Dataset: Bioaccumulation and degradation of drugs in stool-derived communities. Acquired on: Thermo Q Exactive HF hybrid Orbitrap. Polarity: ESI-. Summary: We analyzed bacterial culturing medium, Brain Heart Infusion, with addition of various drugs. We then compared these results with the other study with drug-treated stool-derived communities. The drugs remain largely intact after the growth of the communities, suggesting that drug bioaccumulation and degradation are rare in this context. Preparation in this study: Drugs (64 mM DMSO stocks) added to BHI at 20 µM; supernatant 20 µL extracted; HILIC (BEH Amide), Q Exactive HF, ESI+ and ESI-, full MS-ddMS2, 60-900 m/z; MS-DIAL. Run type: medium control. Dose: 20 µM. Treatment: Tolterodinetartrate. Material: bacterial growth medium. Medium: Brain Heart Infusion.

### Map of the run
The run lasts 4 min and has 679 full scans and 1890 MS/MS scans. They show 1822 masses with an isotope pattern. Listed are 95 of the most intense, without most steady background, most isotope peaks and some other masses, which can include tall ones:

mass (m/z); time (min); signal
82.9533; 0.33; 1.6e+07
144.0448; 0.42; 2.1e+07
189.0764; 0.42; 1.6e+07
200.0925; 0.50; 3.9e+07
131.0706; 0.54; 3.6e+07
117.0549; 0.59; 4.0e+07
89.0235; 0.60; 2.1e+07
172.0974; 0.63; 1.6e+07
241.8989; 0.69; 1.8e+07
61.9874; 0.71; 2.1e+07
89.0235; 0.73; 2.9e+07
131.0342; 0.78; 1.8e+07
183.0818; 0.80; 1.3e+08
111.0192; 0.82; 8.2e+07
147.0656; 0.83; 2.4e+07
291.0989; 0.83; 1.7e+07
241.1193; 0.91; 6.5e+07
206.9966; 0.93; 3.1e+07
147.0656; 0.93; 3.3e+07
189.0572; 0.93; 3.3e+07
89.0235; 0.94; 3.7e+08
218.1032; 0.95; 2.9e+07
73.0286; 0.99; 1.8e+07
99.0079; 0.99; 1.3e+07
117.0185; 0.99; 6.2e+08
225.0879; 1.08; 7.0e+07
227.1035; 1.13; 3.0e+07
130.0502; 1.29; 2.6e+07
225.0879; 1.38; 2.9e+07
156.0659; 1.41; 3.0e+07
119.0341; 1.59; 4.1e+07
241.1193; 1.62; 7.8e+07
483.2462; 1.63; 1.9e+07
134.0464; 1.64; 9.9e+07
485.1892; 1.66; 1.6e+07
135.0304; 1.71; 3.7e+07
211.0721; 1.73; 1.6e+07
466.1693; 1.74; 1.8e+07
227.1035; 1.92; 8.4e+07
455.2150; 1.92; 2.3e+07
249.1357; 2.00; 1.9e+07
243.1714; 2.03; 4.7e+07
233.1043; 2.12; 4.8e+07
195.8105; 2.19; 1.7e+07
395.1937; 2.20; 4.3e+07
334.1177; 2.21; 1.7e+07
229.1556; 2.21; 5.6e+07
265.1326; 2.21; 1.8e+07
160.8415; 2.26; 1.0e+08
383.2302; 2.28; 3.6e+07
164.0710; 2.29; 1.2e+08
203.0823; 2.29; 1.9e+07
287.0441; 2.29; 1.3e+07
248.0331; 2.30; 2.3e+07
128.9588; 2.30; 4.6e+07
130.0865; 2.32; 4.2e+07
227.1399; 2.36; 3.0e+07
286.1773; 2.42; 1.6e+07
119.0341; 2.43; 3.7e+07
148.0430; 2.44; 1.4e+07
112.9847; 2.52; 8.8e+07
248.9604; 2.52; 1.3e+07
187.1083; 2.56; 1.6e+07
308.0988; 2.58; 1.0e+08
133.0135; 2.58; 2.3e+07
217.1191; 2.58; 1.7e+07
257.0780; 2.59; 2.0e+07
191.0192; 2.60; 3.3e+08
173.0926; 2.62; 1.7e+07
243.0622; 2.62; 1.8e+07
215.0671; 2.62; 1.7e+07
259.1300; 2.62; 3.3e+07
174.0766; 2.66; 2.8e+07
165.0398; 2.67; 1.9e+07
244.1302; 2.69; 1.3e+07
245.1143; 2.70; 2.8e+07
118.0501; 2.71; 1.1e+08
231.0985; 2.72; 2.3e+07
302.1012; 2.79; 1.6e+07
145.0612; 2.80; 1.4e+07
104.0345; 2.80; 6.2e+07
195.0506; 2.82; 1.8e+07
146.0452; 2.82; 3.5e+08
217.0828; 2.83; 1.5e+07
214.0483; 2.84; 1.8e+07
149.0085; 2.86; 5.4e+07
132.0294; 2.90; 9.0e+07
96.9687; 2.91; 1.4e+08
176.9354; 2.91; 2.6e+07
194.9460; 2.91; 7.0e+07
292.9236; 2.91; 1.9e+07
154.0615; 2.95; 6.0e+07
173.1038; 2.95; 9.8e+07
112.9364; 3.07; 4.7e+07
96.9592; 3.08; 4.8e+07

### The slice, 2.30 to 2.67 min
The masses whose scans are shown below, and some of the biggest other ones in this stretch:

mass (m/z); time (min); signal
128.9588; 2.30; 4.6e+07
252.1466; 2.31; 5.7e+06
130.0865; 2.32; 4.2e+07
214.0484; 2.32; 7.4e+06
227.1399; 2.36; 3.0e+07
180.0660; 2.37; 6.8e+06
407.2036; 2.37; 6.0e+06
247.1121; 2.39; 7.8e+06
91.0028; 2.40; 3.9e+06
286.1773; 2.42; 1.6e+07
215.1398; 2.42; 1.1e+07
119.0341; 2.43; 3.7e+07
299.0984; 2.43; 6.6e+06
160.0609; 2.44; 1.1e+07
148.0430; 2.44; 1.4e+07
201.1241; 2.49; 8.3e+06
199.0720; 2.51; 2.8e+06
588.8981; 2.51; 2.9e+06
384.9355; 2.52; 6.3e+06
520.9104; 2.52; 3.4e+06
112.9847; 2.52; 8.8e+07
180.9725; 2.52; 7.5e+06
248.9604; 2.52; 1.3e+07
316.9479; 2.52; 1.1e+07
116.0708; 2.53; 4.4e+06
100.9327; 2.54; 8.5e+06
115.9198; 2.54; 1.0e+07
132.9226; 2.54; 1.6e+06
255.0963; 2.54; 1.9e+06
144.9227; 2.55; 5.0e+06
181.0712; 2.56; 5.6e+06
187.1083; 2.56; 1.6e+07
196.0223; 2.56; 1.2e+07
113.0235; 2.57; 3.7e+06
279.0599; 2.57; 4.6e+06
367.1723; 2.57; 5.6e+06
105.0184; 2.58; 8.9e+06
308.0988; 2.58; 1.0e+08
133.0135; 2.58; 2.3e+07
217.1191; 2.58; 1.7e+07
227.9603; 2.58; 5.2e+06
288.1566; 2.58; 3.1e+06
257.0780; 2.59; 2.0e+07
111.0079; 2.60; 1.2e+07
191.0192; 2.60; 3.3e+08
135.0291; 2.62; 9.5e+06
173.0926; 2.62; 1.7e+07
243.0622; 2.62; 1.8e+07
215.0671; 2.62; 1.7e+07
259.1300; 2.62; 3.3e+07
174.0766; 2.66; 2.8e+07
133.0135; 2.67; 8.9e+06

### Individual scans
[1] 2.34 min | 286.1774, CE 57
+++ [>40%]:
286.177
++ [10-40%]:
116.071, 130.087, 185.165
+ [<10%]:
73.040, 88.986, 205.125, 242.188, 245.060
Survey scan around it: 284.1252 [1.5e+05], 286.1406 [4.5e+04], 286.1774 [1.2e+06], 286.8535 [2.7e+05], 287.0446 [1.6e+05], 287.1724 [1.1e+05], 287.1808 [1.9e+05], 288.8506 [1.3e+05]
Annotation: Ion C13H24N3O4-, likely [M-H]- of C13H25N3O4; structure open.
Chance of each structure for C13H25N3O4 [M-H]-: Gly-Val-Leu, CC(C)CC(NC(=O)C(NC(=O)CN)C(C)C)C(=O)O, p=0.05; Gly-Val-Ile, CCC(C)C(NC(=O)C(NC(=O)CN)C(C)C)C(=O)O, p=0.05; something else, p=0.90
Assigned peaks: m/z 286.177 precursor; m/z 242.188 C12H24N3O2-; m/z 185.165 C10H21N2O-; m/z 130.087 C6H12NO2-; m/z 116.071 C5H10NO2-; m/z 88.986 C2HO4-; m/z 73.040 C2H5N2O-

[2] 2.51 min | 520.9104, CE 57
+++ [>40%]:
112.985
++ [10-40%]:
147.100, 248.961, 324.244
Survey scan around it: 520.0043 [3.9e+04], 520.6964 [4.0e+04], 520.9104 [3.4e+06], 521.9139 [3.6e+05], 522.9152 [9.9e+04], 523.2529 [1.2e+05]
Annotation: Reads as inorganic or metal-containing ion.

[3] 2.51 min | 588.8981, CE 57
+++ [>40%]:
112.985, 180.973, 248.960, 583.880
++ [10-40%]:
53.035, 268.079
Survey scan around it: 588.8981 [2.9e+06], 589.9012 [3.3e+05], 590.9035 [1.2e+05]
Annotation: Reads as inorganic or metal-containing ion.

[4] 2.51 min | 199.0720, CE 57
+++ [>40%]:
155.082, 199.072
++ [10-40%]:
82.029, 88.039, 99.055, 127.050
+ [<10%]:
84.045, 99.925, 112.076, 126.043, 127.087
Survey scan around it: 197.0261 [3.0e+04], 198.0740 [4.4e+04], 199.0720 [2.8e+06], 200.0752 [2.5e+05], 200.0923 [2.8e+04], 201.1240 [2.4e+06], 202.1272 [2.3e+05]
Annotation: Likely 2-[[(2S)-5-oxopyrrolidine-2-carbonyl]amino]propanoic acid, CC(NC(=O)C1CCC(=O)N1)C(=O)O or a close isomer (C8H12N2O4, [M-H]-). Likely class: Carboxylic acids and derivatives.
Assigned peaks: m/z 199.072 precursor; m/z 155.082 C7H11N2O2-; m/z 127.087 C6H11N2O-; m/z 127.050 C5H7N2O2-; m/z 112.076 C6H10NO-; m/z 99.055 C4H7N2O-; m/z 88.039 C3H6NO2-; m/z 84.045 C4H6NO-; m/z 82.029 C4H4NO-

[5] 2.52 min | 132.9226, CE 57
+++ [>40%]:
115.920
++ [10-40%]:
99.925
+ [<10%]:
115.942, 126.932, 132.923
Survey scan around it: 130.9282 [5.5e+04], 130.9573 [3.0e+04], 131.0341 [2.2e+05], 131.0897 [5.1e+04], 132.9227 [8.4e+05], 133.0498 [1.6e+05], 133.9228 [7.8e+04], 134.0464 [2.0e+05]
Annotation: Probably not a sample metabolite as such: iron adduct ion, FeCHO4-.

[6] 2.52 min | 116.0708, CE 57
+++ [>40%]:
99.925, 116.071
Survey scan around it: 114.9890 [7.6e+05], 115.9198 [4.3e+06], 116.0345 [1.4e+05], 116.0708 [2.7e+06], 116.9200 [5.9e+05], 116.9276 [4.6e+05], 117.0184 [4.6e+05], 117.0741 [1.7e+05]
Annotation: Tentative composition C5H10NO2-. A better scan would help confirm this. The spectrum may be mixed.

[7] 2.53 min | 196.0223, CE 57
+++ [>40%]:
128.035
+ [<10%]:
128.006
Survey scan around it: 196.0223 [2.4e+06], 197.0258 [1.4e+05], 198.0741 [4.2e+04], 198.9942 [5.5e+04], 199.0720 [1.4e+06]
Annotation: Ion C6H7NNaO5-, likely [M-H+HCOONa]- of C5H7NO3; structure open. Another ion of the same compound would help confirm this.
Assigned peaks: m/z 128.035 C5H6NO3-

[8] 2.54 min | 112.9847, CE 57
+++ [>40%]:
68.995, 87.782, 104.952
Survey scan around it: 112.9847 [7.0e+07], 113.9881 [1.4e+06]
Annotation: The ion is C2F3O2-. A better scan would help confirm this. Some main peaks are unassigned, so the spectrum may be mixed.

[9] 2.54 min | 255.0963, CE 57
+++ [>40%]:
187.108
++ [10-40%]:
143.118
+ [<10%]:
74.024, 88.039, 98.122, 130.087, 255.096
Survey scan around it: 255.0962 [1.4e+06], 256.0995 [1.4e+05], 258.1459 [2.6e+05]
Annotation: Ion C9H16N2NaO5-, likely [M-H+HCOONa]- of C8H16N2O3; structure open. Likely class: Carboxylic acids and derivatives. Another ion of the same compound would help confirm this.
Assigned peaks: m/z 255.096 precursor; m/z 187.108 C8H15N2O3-; m/z 143.118 C7H15N2O-; m/z 130.087 C6H12NO2-; m/z 74.024 C2H4NO2-

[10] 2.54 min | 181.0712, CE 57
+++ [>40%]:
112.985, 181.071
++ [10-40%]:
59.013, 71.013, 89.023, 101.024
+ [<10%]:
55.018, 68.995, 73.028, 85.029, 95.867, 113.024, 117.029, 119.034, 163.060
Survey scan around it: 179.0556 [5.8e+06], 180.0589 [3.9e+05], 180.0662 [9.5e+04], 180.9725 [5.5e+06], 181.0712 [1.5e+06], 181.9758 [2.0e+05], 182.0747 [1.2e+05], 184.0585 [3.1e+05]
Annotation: Likely Mannitol, OCC(O)C(O)C(O)C(O)CO or a close isomer (C6H14O6, [M-H]-). Likely class: Organooxygen compounds. The spectrum may be mixed.
Assigned peaks: m/z 181.071 precursor; m/z 163.060 C6H11O5-; m/z 119.034 C4H7O4-; m/z 101.024 C4H5O3-; m/z 89.023 C3H5O3-; m/z 73.028 C3H5O2-; m/z 71.013 C3H3O2-; m/z 59.013 C2H3O2-

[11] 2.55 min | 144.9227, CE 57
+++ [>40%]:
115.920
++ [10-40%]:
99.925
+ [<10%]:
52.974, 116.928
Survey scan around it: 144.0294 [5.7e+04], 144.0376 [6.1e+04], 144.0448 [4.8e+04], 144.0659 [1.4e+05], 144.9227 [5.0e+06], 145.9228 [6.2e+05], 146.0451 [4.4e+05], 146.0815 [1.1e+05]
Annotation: Reads as inorganic or metal-containing ion.

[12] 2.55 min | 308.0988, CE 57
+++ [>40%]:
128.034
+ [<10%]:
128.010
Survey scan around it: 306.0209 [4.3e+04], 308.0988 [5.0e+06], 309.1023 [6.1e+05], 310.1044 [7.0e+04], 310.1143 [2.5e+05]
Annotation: Tentative composition C11H18NO9-. A better scan would help confirm this.
Chance of each structure for C11H19NO9 [M-H]-: NC(CCC(=O)OC1OC(CO)C(O)C(O)C1O)C(=O)O, p=0.29; something else, p=0.71
Assigned peaks: m/z 128.034 C5H6NO3-

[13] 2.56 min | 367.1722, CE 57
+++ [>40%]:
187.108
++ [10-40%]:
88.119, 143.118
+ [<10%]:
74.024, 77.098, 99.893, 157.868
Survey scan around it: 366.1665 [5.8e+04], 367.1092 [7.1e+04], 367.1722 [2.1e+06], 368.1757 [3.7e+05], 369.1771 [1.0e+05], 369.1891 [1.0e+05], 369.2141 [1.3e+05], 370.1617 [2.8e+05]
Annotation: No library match. Ranked ion formulas (unconfirmed): C14H27N2O9-, score 0.17. Precursor loses C6H12O6 to 187.108.

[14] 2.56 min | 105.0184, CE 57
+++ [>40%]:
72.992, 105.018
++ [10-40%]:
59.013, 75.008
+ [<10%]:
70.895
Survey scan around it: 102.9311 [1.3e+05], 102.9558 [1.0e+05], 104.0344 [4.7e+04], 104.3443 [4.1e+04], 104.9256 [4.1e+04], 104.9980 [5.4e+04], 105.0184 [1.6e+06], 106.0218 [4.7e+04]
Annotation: Tentative composition C3H5O4-.
Assigned peaks: m/z 105.018 precursor; m/z 75.008 C2H3O3-; m/z 72.992 C2HO3-; m/z 59.013 C2H3O2-

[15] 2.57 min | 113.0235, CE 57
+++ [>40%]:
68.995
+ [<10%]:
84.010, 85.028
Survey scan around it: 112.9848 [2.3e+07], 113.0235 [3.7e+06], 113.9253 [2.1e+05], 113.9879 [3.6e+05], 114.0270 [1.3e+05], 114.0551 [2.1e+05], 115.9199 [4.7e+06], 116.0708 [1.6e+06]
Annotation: Tentative composition C5H5O3-. Possibly formed in the source. Some main peaks are unassigned, so the spectrum may be mixed. The spectrum may be mixed.

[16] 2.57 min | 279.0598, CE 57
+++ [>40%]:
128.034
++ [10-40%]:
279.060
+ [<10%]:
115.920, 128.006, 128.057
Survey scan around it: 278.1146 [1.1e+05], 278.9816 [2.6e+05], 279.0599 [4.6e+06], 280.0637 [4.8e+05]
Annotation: Elutes with scan 7, and the two masses fit one molecule, C5H7NO3, as [M-H+HCOONa]- there and [2M+Na-2H]- here. Going by this scan only: [M+Na-2H]- of C10H14N2O6; a weak lead is PyroGlu-Glu, O=C(O)CCC(NC(=O)C1CCC(=O)N1)C(=O)O or something close to it. Likely class: Carboxylic acids and derivatives. Another ion of the same compound would help confirm this.
Assigned peaks: m/z 279.060 precursor; m/z 128.034 C5H6NO3-

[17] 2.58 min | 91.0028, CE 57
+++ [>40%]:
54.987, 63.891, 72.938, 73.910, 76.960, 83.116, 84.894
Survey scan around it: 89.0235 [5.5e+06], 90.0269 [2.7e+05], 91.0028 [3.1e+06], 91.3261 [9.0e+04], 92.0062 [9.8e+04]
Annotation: Reads as inorganic or metal-containing ion.

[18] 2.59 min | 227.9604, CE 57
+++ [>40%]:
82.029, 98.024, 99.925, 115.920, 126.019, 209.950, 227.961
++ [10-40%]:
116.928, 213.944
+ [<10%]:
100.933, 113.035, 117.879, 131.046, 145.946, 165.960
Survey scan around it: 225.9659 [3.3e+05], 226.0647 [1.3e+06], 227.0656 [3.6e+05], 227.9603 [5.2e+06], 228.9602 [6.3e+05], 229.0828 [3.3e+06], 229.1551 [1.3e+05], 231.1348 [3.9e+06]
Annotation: Reads as inorganic or metal-containing ion.

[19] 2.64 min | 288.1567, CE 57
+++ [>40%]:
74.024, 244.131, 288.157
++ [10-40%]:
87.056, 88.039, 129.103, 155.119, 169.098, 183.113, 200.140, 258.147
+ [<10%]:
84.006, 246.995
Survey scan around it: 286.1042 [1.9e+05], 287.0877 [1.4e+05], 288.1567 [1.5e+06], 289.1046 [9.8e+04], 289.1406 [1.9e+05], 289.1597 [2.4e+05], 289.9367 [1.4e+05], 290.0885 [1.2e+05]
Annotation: Ion C12H22N3O5-, likely [M-H]- of C12H23N3O5; structure open.
Chance of each structure for C12H23N3O5 [M-H]-: Gly-Ile-Thr, CCC(C)C(NC(=O)CN)C(=O)NC(C(=O)O)C(C)O, p=0.09; Leu-Gly-Thr, CC(C)CC(N)C(=O)NCC(=O)NC(C(=O)O)C(C)O, p=0.05; Gly-Leu-Thr, CC(C)CC(NC(=O)CN)C(=O)NC(C(=O)O)C(C)O, p=0.03; something else, p=0.83
Assigned peaks: m/z 288.157 precursor; m/z 200.140 C9H18N3O2-; m/z 183.113 C9H15N2O2-; m/z 169.098 C8H13N2O2-; m/z 155.119 C8H15N2O-; m/z 129.103 C6H13N2O-; m/z 88.039 C3H6NO2-; m/z 87.056 C3H7N2O-; m/z 74.024 C2H4NO2-

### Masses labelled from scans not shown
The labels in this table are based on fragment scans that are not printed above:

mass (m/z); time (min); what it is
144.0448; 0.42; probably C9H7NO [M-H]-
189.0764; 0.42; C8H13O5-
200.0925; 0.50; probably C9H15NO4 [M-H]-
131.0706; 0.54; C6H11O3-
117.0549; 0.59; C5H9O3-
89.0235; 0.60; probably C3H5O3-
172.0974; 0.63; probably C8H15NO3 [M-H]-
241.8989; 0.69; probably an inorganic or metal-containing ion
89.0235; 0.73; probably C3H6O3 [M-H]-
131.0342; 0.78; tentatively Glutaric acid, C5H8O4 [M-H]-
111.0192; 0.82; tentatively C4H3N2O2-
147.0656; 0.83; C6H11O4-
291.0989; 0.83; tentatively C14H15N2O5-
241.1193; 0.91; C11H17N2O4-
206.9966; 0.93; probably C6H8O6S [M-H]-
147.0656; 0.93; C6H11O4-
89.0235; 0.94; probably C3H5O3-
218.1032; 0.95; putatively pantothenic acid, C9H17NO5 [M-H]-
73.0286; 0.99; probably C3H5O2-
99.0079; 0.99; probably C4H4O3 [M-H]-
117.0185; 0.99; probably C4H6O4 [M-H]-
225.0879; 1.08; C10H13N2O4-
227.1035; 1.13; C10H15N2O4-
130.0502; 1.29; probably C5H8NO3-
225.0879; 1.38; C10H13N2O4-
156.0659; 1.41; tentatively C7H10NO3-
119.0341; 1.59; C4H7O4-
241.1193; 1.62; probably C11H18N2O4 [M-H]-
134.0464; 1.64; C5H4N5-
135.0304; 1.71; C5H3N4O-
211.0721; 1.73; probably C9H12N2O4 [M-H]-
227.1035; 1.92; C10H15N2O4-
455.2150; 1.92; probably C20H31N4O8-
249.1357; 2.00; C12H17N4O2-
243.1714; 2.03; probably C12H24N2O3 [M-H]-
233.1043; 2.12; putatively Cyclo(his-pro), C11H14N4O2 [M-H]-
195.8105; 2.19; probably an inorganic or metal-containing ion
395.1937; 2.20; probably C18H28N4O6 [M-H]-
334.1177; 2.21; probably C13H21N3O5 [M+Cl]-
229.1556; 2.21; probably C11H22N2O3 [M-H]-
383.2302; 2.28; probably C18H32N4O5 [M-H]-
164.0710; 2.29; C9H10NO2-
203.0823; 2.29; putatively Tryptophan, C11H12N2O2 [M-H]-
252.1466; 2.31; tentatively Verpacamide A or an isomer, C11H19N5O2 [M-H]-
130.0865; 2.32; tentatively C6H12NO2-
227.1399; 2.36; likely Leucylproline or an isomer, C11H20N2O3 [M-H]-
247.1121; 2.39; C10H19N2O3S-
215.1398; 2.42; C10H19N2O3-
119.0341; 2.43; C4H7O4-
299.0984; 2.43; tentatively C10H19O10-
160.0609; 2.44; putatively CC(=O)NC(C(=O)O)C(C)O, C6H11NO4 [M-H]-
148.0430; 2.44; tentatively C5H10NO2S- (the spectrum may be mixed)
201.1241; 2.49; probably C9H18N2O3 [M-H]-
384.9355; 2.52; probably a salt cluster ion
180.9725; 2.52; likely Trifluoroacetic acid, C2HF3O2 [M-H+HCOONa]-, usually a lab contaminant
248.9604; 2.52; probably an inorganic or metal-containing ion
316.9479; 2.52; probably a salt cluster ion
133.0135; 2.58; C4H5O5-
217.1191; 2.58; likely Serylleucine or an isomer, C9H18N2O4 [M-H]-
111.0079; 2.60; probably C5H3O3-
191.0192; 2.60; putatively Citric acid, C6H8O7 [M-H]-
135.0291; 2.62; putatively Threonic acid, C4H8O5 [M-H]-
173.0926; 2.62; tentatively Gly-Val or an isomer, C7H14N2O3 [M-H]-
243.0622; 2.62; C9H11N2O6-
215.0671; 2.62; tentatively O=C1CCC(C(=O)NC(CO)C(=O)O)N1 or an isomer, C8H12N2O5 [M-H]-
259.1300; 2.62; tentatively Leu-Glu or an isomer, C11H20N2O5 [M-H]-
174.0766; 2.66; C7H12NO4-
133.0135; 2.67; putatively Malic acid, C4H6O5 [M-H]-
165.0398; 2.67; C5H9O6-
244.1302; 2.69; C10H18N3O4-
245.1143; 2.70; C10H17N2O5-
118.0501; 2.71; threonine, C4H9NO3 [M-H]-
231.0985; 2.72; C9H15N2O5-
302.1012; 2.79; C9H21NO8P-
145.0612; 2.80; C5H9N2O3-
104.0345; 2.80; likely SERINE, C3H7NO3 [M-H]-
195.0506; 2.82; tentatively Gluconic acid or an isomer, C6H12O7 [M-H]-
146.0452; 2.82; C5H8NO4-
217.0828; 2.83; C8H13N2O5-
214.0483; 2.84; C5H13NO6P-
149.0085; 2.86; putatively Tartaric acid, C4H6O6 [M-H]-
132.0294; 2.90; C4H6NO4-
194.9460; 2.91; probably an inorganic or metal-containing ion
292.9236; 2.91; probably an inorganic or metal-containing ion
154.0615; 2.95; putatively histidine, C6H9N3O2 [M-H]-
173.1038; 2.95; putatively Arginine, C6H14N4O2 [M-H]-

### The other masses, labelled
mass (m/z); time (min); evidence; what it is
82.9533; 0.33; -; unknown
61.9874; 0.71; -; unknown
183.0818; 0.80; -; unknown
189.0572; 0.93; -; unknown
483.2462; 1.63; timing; probably [2M-H]- of the molecule that gives 241.1193 (C11H18N2O4)
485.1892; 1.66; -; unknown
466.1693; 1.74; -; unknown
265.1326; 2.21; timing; probably [M+Cl]- of the molecule that gives 229.1556 (C11H22N2O3)
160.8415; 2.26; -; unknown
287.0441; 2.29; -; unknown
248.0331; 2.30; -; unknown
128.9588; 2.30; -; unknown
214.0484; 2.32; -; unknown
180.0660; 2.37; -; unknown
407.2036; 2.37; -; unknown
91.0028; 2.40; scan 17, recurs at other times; probably an inorganic or metal-containing ion (perhaps background, or a peak's tail)
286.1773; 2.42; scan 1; probably C13H25N3O4 [M-H]-
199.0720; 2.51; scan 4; likely 2-[[(2S)-5-oxopyrrolidine-2-carbonyl]amino]propanoic acid or an isomer, C8H12N2O4 [M-H]-
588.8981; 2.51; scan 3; probably an inorganic or metal-containing ion
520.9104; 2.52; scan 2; probably an inorganic or metal-containing ion
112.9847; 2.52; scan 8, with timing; probably [M-H]- of the molecule that gives 180.9725 (likely Trifluoroacetic acid), usually a lab contaminant
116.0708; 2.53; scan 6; tentatively C5H10NO2- (the spectrum may be mixed)
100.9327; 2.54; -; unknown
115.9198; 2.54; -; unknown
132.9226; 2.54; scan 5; probably an iron adduct ion
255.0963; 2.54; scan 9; probably C8H16N2O3 [M-H+HCOONa]-
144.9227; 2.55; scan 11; probably an inorganic or metal-containing ion
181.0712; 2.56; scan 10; likely Mannitol or an isomer, C6H14O6 [M-H]- (the spectrum may be mixed)
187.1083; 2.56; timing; probably [M-H]- of the molecule that gives 255.0963 (C8H16N2O3)
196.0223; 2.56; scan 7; probably C5H7NO3 [M-H+HCOONa]-
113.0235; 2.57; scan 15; tentatively C5H5O3- (the spectrum may be mixed)
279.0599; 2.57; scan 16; tentatively PyroGlu-Glu or an isomer, C10H14N2O6 [M+Na-2H]-
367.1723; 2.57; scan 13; unknown
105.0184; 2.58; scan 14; tentatively C3H5O4-
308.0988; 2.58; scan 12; tentatively C11H18NO9-
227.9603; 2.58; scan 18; probably an inorganic or metal-containing ion
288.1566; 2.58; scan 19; probably C12H23N3O5 [M-H]-
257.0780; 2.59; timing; probably [M-H]- of the molecule that gives 279.0599 (tentatively PyroGlu-Glu or an isomer)
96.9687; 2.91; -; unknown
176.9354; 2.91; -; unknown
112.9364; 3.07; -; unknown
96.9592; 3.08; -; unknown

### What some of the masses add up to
- At 1.62 min, 2 masses probably come from one molecule, C11H18N2O4: 241.1193 [M-H]- and 483.2462 [2M-H]-.
- At 2.21 min, 2 masses probably come from one molecule, C11H22N2O3: 229.1556 [M-H]- and 265.1326 [M+Cl]-.
- At 2.52 min, 2 masses probably come from one molecule, likely Trifluoroacetic acid (C2HF3O2), usually a lab contaminant: 180.9725 [M-H+HCOONa]- and 112.9847 [M-H]-.
- At 2.54 min, 2 masses probably come from one molecule, C8H16N2O3: 255.0963 [M-H+HCOONa]- and 187.1083 [M-H]-.
- At 2.57 min, 2 masses probably come from one molecule, tentatively PyroGlu-Glu or an isomer (C10H14N2O6): 279.0599 [M+Na-2H]- and 257.0780 [M-H]-.